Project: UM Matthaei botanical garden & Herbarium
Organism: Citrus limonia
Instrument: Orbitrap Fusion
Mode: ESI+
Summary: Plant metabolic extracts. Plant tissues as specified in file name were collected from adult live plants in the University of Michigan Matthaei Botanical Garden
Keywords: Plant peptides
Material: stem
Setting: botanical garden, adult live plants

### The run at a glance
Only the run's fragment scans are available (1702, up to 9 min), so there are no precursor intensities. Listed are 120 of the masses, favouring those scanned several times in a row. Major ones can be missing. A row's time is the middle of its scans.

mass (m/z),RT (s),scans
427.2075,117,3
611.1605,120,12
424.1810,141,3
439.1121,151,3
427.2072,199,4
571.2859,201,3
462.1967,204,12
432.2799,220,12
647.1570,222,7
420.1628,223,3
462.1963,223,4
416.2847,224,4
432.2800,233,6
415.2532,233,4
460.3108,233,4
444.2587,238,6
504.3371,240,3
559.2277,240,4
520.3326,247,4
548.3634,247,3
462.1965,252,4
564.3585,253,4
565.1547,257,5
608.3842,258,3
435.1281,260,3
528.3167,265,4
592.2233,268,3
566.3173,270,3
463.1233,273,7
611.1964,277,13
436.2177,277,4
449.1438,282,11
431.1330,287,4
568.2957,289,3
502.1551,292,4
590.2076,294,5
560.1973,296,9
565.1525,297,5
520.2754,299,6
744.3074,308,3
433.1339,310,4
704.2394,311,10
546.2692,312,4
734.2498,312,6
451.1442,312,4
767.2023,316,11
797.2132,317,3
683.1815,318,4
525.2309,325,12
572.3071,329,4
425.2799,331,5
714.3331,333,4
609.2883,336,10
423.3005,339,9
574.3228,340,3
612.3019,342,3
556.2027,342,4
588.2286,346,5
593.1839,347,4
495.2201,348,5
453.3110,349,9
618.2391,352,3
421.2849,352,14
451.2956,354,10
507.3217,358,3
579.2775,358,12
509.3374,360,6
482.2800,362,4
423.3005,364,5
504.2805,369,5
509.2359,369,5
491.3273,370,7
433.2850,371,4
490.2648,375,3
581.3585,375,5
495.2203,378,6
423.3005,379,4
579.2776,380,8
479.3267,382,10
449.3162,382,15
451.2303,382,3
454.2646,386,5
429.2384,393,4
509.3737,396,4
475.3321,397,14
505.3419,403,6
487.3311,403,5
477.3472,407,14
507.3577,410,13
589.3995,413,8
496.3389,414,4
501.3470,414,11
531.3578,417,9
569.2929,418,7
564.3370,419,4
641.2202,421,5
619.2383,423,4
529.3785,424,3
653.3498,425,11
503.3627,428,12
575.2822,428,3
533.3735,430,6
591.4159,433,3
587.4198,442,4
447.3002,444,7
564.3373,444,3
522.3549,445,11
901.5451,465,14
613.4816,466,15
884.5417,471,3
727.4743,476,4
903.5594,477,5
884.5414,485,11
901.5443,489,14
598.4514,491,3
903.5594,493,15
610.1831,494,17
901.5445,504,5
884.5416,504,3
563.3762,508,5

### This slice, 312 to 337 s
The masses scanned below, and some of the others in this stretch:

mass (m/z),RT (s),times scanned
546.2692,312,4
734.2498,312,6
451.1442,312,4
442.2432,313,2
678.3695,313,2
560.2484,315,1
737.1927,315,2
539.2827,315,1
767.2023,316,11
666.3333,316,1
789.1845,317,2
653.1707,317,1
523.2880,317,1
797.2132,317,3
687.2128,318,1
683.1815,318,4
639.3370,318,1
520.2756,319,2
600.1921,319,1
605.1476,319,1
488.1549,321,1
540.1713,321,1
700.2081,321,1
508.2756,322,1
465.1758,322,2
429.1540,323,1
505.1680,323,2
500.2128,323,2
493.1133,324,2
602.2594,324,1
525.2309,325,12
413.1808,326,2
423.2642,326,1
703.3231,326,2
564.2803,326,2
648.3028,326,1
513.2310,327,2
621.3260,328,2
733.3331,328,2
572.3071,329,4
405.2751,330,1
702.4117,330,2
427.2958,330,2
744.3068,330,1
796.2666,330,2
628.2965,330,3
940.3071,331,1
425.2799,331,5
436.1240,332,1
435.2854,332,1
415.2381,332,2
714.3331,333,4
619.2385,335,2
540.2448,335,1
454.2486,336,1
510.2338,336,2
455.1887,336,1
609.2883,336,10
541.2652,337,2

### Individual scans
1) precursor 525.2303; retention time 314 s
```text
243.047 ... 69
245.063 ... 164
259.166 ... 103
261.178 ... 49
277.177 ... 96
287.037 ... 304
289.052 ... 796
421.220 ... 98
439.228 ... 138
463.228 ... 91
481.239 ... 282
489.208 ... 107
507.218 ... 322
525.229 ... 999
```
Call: Ion C24H38NaO11+, likely [M+Na]+ of C24H38O11; structure open. Confidence 0.91.
Peak formulas, by exact mass: 525.229: C24H38NaO11+ precursor | 421.220: C21H34NaO7+ | 289.052: C9H14NaO9+ | 287.037: C9H12NaO9+ | 277.177: C15H26NaO3+ | 245.063: C8H14NaO7+ | 243.047: C8H12NaO7+

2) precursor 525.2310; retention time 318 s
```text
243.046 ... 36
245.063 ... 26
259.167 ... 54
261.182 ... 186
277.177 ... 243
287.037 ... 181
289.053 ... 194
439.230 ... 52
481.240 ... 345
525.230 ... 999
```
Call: Ion C24H38NaO11+, likely [M+Na]+ of C24H38O11; structure open. Confidence 0.90.
Peak formulas, by exact mass: 525.230: C24H38NaO11+ precursor | 481.240: C23H38NaO9+ loss of CO2 | 439.230: C21H36NaO8+ loss of C3H2O3 | 289.053: C9H14NaO9+ | 287.037: C9H12NaO9+ | 277.177: C15H26NaO3+ | 261.182: C15H26NaO2+ | 259.167: C15H24NaO2+ | 245.063: C8H14NaO7+

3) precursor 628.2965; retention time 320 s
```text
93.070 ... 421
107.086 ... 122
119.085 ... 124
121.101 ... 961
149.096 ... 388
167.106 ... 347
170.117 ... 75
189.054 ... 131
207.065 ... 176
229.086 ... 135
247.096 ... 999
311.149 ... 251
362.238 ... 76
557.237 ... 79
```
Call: Ion C30H46NO13+, likely [M+NH4]+ of C30H42O13; structure open. Confidence 0.92.
Peak formulas, by exact mass: 311.149: C16H23O6+ | 247.096: C14H15O4+ | 229.086: C14H13O3+ | 207.065: C11H11O4+ | 189.054: C11H9O3+ | 170.117: C9H16NO2+ | 167.106: C10H15O2+ | 149.096: C10H13O+ | 121.101: C9H13+ | 119.085: C9H11+ | 107.086: C8H11+ | 93.070: C7H9+

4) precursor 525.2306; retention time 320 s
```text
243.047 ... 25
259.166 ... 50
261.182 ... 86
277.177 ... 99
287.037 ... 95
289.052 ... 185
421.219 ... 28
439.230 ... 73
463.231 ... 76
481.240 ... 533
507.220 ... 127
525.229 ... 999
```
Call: Ion C24H38NaO11+, likely [M+Na]+ of C24H38O11; structure open. Confidence 0.87.
Peak formulas, by exact mass: 525.229: C24H38NaO11+ precursor | 507.220: C24H36NaO10+ loss of H2O | 481.240: C23H38NaO9+ loss of CO2 | 463.231: C23H36NaO8+ loss of CH2O3 | 439.230: C21H36NaO8+ loss of C3H2O3 | 289.052: C9H14NaO9+ | 287.037: C9H12NaO9+ | 277.177: C15H26NaO3+ | 259.166: C15H24NaO2+ | 243.047: C8H12NaO7+

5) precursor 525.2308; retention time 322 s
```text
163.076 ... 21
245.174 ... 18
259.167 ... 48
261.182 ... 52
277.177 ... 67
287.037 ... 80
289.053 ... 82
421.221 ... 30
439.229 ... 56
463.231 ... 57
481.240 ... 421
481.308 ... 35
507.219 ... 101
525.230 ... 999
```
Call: Ion C24H38NaO11+, likely [M+Na]+ of C24H38O11; structure open. A better scan would help confirm this. Confidence 0.90.
Peak formulas, by exact mass: 525.230: C24H38NaO11+ precursor | 507.219: C24H36NaO10+ loss of H2O | 481.240: C23H38NaO9+ loss of CO2 | 463.231: C23H36NaO8+ loss of CH2O3 | 421.221: C21H34NaO7+ | 289.053: C9H14NaO9+ | 287.037: C9H12NaO9+ | 277.177: C15H26NaO3+ | 259.167: C15H24NaO2+ | 163.076: C10H11O2+

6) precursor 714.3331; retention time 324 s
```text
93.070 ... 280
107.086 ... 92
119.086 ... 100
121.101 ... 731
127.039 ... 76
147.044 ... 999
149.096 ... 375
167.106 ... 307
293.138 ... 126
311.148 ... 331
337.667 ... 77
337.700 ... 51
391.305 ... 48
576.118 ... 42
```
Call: Tentative composition C34H52NO15+. Confidence 0.51.
Peak formulas, by exact mass: 391.305: C21H43O6+ | 311.148: C16H23O6+ | 293.138: C16H21O5+ | 167.106: C10H15O2+ | 149.096: C10H13O+ | 147.044: C9H7O2+ | 127.039: C6H7O3+ | 121.101: C9H13+ | 119.086: C9H11+ | 107.086: C8H11+ | 93.070: C7H9+

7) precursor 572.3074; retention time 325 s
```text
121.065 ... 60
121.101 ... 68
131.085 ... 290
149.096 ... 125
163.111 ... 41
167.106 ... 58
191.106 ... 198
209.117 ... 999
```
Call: Tentative composition C28H46NO11+. A better scan would help confirm this. Confidence 0.52.
Peak formulas, by exact mass: 209.117: C12H17O3+ | 191.106: C12H15O2+ | 167.106: C10H15O2+ | 163.111: C11H15O+ | 149.096: C10H13O+ | 131.085: C10H11+ | 121.101: C9H13+ | 121.065: C8H9O+
Chance of each structure for C28H42O11 [M+NH4]+: CC(C)(O)C1CC=C(C(=O)OCC2OC(OCCC=CCC3C(=O)CCC3CC(=O)O)C(O)C(O)C2O)CC1 (20%) | something else (80%)

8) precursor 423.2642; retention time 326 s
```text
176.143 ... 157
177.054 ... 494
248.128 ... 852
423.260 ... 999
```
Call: Formula candidates: C26H35N2O3+, score 0.76. If right, neutral C26H34N2O3, [M+H]+. Assuming C26H35N2O3+: assigned ions: 248.128 C14H18NO3+, 177.054 C10H9O3+, 176.143 C12H18N+.

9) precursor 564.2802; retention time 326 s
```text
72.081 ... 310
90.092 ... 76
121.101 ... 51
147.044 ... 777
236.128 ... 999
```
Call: Formula candidates: C29H42NO10+, score 0.86. Assuming C29H42NO10+: peaks explained: 236.128 C13H18NO3+, 147.044 C9H7O2+, 121.101 C9H13+.

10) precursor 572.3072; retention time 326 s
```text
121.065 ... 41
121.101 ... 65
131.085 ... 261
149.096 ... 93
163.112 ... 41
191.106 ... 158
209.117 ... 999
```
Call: Tentative composition C28H46NO11+. A better scan would help confirm this. Confidence 0.63.
Peak formulas, by exact mass: 209.117: C12H17O3+ | 191.106: C12H15O2+ | 163.112: C11H15O+ | 149.096: C10H13O+ | 131.085: C10H11+ | 121.101: C9H13+ | 121.065: C8H9O+
Chance of each structure for C28H42O11 [M+NH4]+: CC(C)(O)C1CC=C(C(=O)OCC2OC(OCCC=CCC3C(=O)CCC3CC(=O)O)C(O)C(O)C2O)CC1 (24%) | something else (76%)

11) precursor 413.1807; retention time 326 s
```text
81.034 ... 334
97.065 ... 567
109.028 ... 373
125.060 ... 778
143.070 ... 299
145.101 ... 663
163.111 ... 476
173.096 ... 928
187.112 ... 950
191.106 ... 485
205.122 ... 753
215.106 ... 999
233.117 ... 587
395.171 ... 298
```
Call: The ion is C20H29O9+. Confidence 1.00.
Peak formulas, by exact mass: 395.171: C20H27O8+ loss of H2O | 233.117: C14H17O3+ | 215.106: C14H15O2+ | 205.122: C13H17O2+ | 191.106: C12H15O2+ | 187.112: C13H15O+ | 173.096: C12H13O+ | 163.111: C11H15O+ | 145.101: C11H13+ | 143.070: C7H11O3+ | 125.060: C7H9O2+ | 109.028: C6H5O2+ | 97.065: C6H9O+ | 81.034: C5H5O+

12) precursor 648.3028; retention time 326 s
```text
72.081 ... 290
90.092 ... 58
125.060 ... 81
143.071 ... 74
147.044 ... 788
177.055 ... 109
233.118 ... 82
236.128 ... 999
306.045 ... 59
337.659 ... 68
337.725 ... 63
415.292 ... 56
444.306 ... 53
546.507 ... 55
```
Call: Ion C34H42N5O8+, likely [M+H]+ of C34H41N5O8; structure open. A better scan would help confirm this. Confidence 0.86.
Peak formulas, by exact mass: 236.128: C13H18NO3+ | 233.118: C14H17O3+ | 177.055: C10H9O3+ | 147.044: C9H7O2+ | 143.071: C7H11O3+ | 125.060: C7H9O2+ | 90.092: C4H12NO+ | 72.081: C4H10N+

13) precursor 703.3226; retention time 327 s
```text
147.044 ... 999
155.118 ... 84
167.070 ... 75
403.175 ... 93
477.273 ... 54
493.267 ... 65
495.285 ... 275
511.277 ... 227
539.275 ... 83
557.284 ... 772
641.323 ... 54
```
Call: Formula candidates: C39H47N2O10+, score 0.09. Fragments with one fitting formula: 155.118 C8H15N2O+.

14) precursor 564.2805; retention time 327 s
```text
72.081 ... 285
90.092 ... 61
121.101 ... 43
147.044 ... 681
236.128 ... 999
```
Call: Fragments with one fitting formula: 90.092 C4H12NO+, 72.081 C4H10N+.

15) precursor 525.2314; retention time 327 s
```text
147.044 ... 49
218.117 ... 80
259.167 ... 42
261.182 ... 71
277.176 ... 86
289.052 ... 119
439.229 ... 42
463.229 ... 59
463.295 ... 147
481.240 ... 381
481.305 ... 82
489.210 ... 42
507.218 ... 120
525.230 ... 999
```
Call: Ion C24H38NaO11+, likely [M+Na]+ of C24H38O11; structure open.

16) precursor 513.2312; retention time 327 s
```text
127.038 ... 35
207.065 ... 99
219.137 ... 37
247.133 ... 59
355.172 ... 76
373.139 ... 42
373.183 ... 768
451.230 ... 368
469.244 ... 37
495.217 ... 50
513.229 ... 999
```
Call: Formula candidates: C24H34N4NaO7+, score 0.19.

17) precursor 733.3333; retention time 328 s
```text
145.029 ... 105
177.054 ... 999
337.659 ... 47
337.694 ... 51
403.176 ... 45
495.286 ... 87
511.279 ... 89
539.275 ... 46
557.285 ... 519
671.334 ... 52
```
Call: Formula candidates: C40H49N2O11+, score 0.08.

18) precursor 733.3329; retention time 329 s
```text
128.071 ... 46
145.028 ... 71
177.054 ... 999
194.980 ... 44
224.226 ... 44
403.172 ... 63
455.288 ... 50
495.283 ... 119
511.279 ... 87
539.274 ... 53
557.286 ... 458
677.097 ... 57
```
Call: Formula candidates: C41H53N2O6S2+, score 0.51. If right, neutral C41H52N2O6S2, [M+H]+. Assuming C41H53N2O6S2+: fragment formulas: 539.274 C34H39N2O2S+, 511.279 C33H39N2OS+, 177.054 C10H9O3+, 145.028 C9H5O2+, 128.071 C6H10NO2+.

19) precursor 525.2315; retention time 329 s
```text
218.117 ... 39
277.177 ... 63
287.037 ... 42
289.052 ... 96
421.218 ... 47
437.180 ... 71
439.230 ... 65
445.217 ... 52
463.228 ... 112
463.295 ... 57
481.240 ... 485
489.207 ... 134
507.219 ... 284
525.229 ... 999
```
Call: Ion C24H38NaO11+, likely [M+Na]+ of C24H38O11; structure open. Confidence 0.94.
Peak formulas, by exact mass: 525.229: C24H38NaO11+ precursor | 481.240: C23H38NaO9+ loss of CO2 | 439.230: C21H36NaO8+ loss of C3H2O3 | 289.052: C9H14NaO9+ | 287.037: C9H12NaO9+ | 277.177: C15H26NaO3+

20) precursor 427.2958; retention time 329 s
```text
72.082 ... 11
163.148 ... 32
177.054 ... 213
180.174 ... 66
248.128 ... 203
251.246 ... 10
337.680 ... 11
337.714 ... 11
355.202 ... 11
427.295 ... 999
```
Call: [M+H]+ of C26H38N2O3; a weak lead is COc1cc(C=CC(=O)NCCCCNC23CC4CC(C)(CC(C)(C4)C2)C3)ccc1O or something close to it. Confidence 0.51. Class: Cinnamic acids and derivatives.
Peak formulas, by exact mass: 427.295: C26H39N2O3+ precursor | 355.202: C21H27N2O3+ loss of C5H12 | 248.128: C14H18NO3+ | 180.174: C12H22N+ | 177.054: C10H9O3+ | 163.148: C12H19+ | 72.082: C4H10N+
Chance of each structure for C26H38N2O3 [M+H]+: COc1cc(C=CC(=O)NCCCCNC23CC4CC(C)(CC(C)(C4)C2)C3)ccc1O (39%) | something else (61%)

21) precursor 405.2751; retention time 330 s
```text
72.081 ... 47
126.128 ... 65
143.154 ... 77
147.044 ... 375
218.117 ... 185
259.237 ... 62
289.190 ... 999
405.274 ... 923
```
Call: Formula candidates: C23H37N2O4+, score 0.49. Fragments with one fitting formula: 143.154 C8H19N2+, 126.128 C8H16N+.

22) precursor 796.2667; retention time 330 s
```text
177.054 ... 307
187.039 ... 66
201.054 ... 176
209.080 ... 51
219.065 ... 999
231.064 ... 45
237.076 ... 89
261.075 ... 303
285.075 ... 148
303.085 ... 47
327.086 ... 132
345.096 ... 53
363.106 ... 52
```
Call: Tentative composition C36H46NO19+. Confidence 0.59.
Peak formulas, by exact mass: 327.086: C18H15O6+ | 261.075: C14H13O5+ | 237.076: C12H13O5+ | 231.064: C13H11O4+ | 219.065: C12H11O4+ | 209.080: C11H13O4+ | 201.054: C12H9O3+ | 187.039: C11H7O3+ | 177.054: C10H9O3+

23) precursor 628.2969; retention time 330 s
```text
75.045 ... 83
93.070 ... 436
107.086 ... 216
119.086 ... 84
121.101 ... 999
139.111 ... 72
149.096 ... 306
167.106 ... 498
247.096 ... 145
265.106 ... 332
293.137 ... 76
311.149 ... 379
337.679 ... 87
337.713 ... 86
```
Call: Ion C30H46NO13+, likely [M+NH4]+ of C30H42O13; structure open. Confidence 0.95.
Peak formulas, by exact mass: 311.149: C16H23O6+ | 247.096: C14H15O4+ | 167.106: C10H15O2+ | 149.096: C10H13O+ | 139.111: C9H15O+ | 121.101: C9H13+ | 119.086: C9H11+ | 107.086: C8H11+ | 93.070: C7H9+ | 75.045: C3H7O2+

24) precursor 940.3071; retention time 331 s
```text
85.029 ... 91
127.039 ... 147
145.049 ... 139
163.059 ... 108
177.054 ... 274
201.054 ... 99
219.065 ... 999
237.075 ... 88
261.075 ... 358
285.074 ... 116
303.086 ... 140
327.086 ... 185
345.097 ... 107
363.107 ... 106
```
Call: Fragments with one fitting formula: 85.029 C4H5O2+.

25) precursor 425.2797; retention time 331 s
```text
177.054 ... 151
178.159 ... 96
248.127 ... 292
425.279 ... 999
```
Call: The ion is C26H37N2O3+. Confidence 0.98.
Peak formulas, by exact mass: 425.279: C26H37N2O3+ precursor | 248.127: C14H18NO3+ | 178.159: C12H20N+ | 177.054: C10H9O3+

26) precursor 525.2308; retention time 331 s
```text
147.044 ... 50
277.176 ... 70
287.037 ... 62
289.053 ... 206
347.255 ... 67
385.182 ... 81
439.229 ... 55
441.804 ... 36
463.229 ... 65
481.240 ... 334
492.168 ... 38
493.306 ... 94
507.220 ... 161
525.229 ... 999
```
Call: Ion C24H38NaO11+, likely [M+Na]+ of C24H38O11; structure open. Confidence 0.93.
Peak formulas, by exact mass: 525.229: C24H38NaO11+ precursor | 507.220: C24H36NaO10+ loss of H2O | 481.240: C23H38NaO9+ loss of CO2 | 463.229: C23H36NaO8+ loss of CH2O3 | 439.229: C21H36NaO8+ loss of C3H2O3 | 347.255: C20H36NaO3+ | 289.053: C9H14NaO9+ | 287.037: C9H12NaO9+ | 147.044: C9H7O2+

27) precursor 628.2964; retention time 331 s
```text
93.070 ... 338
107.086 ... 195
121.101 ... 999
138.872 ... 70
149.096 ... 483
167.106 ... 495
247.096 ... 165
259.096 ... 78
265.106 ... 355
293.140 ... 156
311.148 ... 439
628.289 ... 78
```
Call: Ion C30H46NO13+, likely [M+NH4]+ of C30H42O13; structure open. Confidence 0.96.
Peak formulas, by exact mass: 259.096: C15H15O4+ | 247.096: C14H15O4+ | 167.106: C10H15O2+ | 149.096: C10H13O+ | 121.101: C9H13+ | 107.086: C8H11+ | 93.070: C7H9+

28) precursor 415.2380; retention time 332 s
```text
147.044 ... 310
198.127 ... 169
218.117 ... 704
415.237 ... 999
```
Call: Tentative composition C27H31N2O2+. Confidence 0.68.
Peak formulas, by exact mass: 415.237: C27H31N2O2+ precursor | 218.117: C13H16NO2+ | 198.127: C14H16N+ | 147.044: C9H7O2+

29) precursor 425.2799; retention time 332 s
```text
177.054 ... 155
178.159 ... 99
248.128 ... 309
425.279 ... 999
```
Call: The ion is C26H37N2O3+. Confidence 0.98.
Peak formulas, by exact mass: 425.279: C26H37N2O3+ precursor | 248.128: C14H18NO3+ | 178.159: C12H20N+ | 177.054: C10H9O3+

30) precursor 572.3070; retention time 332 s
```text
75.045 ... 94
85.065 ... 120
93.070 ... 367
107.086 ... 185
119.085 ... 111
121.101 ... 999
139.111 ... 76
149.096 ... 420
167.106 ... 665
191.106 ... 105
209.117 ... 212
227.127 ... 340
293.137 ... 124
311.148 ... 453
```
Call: Ion C28H46NO11+, likely [M+NH4]+ of C28H42O11; structure open. Confidence 0.99.
Peak formulas, by exact mass: 227.127: C12H19O4+ | 209.117: C12H17O3+ | 191.106: C12H15O2+ | 167.106: C10H15O2+ | 149.096: C10H13O+ | 139.111: C9H15O+ | 121.101: C9H13+ | 119.085: C9H11+ | 107.086: C8H11+ | 93.070: C7H9+ | 85.065: C5H9O+ | 75.045: C3H7O2+

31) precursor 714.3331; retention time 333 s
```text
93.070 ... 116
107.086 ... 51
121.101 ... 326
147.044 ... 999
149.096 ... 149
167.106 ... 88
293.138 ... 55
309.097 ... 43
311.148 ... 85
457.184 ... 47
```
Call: Tentative composition C34H52NO15+. Confidence 0.51.
Peak formulas, by exact mass: 309.097: C15H17O7+ | 293.138: C16H21O5+ | 167.106: C10H15O2+ | 149.096: C10H13O+ | 147.044: C9H7O2+ | 121.101: C9H13+ | 107.086: C8H11+ | 93.070: C7H9+

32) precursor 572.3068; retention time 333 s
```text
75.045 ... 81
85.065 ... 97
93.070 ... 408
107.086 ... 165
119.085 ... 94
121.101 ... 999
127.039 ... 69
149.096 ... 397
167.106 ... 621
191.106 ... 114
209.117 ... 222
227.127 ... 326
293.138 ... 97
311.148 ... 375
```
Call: Ion C28H46NO11+, likely [M+NH4]+ of C28H42O11; structure open. Confidence 0.99.
Peak formulas, by exact mass: 311.148: C16H23O6+ | 293.138: C16H21O5+ | 227.127: C12H19O4+ | 209.117: C12H17O3+ | 191.106: C12H15O2+ | 167.106: C10H15O2+ | 149.096: C10H13O+ | 127.039: C6H7O3+ | 121.101: C9H13+ | 119.085: C9H11+ | 107.086: C8H11+ | 93.070: C7H9+ | 85.065: C5H9O+ | 75.045: C3H7O2+

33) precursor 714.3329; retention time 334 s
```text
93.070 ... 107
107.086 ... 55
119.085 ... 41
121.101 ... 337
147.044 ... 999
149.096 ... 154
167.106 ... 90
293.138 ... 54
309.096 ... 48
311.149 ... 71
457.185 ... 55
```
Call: Tentative composition C34H52NO15+. Confidence 0.51.
Peak formulas, by exact mass: 311.149: C16H23O6+ | 293.138: C16H21O5+ | 167.106: C10H15O2+ | 149.096: C10H13O+ | 147.044: C9H7O2+ | 121.101: C9H13+ | 119.085: C9H11+ | 107.086: C8H11+ | 93.070: C7H9+

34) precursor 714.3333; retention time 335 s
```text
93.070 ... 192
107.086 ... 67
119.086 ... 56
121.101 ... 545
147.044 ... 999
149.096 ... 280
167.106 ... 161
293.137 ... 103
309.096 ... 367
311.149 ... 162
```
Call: Tentative composition C34H52NO15+. Confidence 0.51.
Peak formulas, by exact mass: 311.149: C16H23O6+ | 167.106: C10H15O2+ | 149.096: C10H13O+ | 147.044: C9H7O2+ | 121.101: C9H13+ | 119.086: C9H11+ | 107.086: C8H11+ | 93.070: C7H9+

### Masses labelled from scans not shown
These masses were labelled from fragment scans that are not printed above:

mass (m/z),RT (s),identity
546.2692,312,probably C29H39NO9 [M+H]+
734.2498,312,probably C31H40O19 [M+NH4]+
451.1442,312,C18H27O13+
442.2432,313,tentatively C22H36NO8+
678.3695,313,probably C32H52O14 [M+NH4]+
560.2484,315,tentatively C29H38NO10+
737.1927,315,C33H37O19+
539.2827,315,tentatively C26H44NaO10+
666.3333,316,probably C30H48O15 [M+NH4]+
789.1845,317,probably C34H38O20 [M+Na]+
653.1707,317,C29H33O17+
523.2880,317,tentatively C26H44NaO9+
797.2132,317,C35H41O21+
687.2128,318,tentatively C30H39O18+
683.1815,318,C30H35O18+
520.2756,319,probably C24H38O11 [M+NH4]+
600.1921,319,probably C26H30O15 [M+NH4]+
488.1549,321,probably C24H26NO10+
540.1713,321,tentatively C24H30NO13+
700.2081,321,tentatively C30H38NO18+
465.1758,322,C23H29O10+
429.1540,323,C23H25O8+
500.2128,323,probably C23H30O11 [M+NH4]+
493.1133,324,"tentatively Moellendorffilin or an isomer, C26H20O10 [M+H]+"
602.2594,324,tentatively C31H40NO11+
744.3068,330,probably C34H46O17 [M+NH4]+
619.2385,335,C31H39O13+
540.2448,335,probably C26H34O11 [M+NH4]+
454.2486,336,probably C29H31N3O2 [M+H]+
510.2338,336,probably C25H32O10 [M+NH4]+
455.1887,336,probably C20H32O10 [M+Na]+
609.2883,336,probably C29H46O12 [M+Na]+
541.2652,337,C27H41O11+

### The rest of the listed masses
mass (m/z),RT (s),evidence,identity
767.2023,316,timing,probably [M+H]+ of the molecule that gives 789.1845 (C34H38O20)
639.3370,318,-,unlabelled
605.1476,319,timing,probably [M+Na]+ of the molecule that gives 600.1921 (C26H30O15)
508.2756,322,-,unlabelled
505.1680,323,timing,probably [M+Na]+ of the molecule that gives 500.2128 (C23H30O11)
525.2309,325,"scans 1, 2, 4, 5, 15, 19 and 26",probably C24H38O11 [M+Na]+
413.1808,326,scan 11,C20H29O9+
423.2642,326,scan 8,unlabelled
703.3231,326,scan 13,unlabelled
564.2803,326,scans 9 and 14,unlabelled
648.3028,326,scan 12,probably C34H41N5O8 [M+H]+
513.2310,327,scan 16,unlabelled
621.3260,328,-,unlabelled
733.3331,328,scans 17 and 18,unlabelled
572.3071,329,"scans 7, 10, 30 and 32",probably C28H42O11 [M+NH4]+
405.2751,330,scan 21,unlabelled
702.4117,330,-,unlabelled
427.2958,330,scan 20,"tentatively COc1cc(C=CC(=O)NCCCCNC23CC4CC(C)(CC(C)(C4)C2)C3)ccc1O or an isomer, C26H38N2O3 [M+H]+"
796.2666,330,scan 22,tentatively C36H46NO19+
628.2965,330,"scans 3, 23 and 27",probably C30H42O13 [M+NH4]+
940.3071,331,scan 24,unlabelled
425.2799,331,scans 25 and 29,C26H37N2O3+
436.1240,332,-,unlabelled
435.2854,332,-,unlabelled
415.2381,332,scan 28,tentatively C27H31N2O2+
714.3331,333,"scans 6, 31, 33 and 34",tentatively C34H52NO15+

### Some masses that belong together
- At 317 s, 2 masses probably come from one molecule, C34H38O20: 789.1845 [M+Na]+ and 767.2023 [M+H]+.
- At 319 s, 2 masses probably come from one molecule, C26H30O15: 600.1921 [M+NH4]+ and 605.1476 [M+Na]+.
- At 323 s, 2 masses probably come from one molecule, C23H30O11: 500.2128 [M+NH4]+ and 505.1680 [M+Na]+.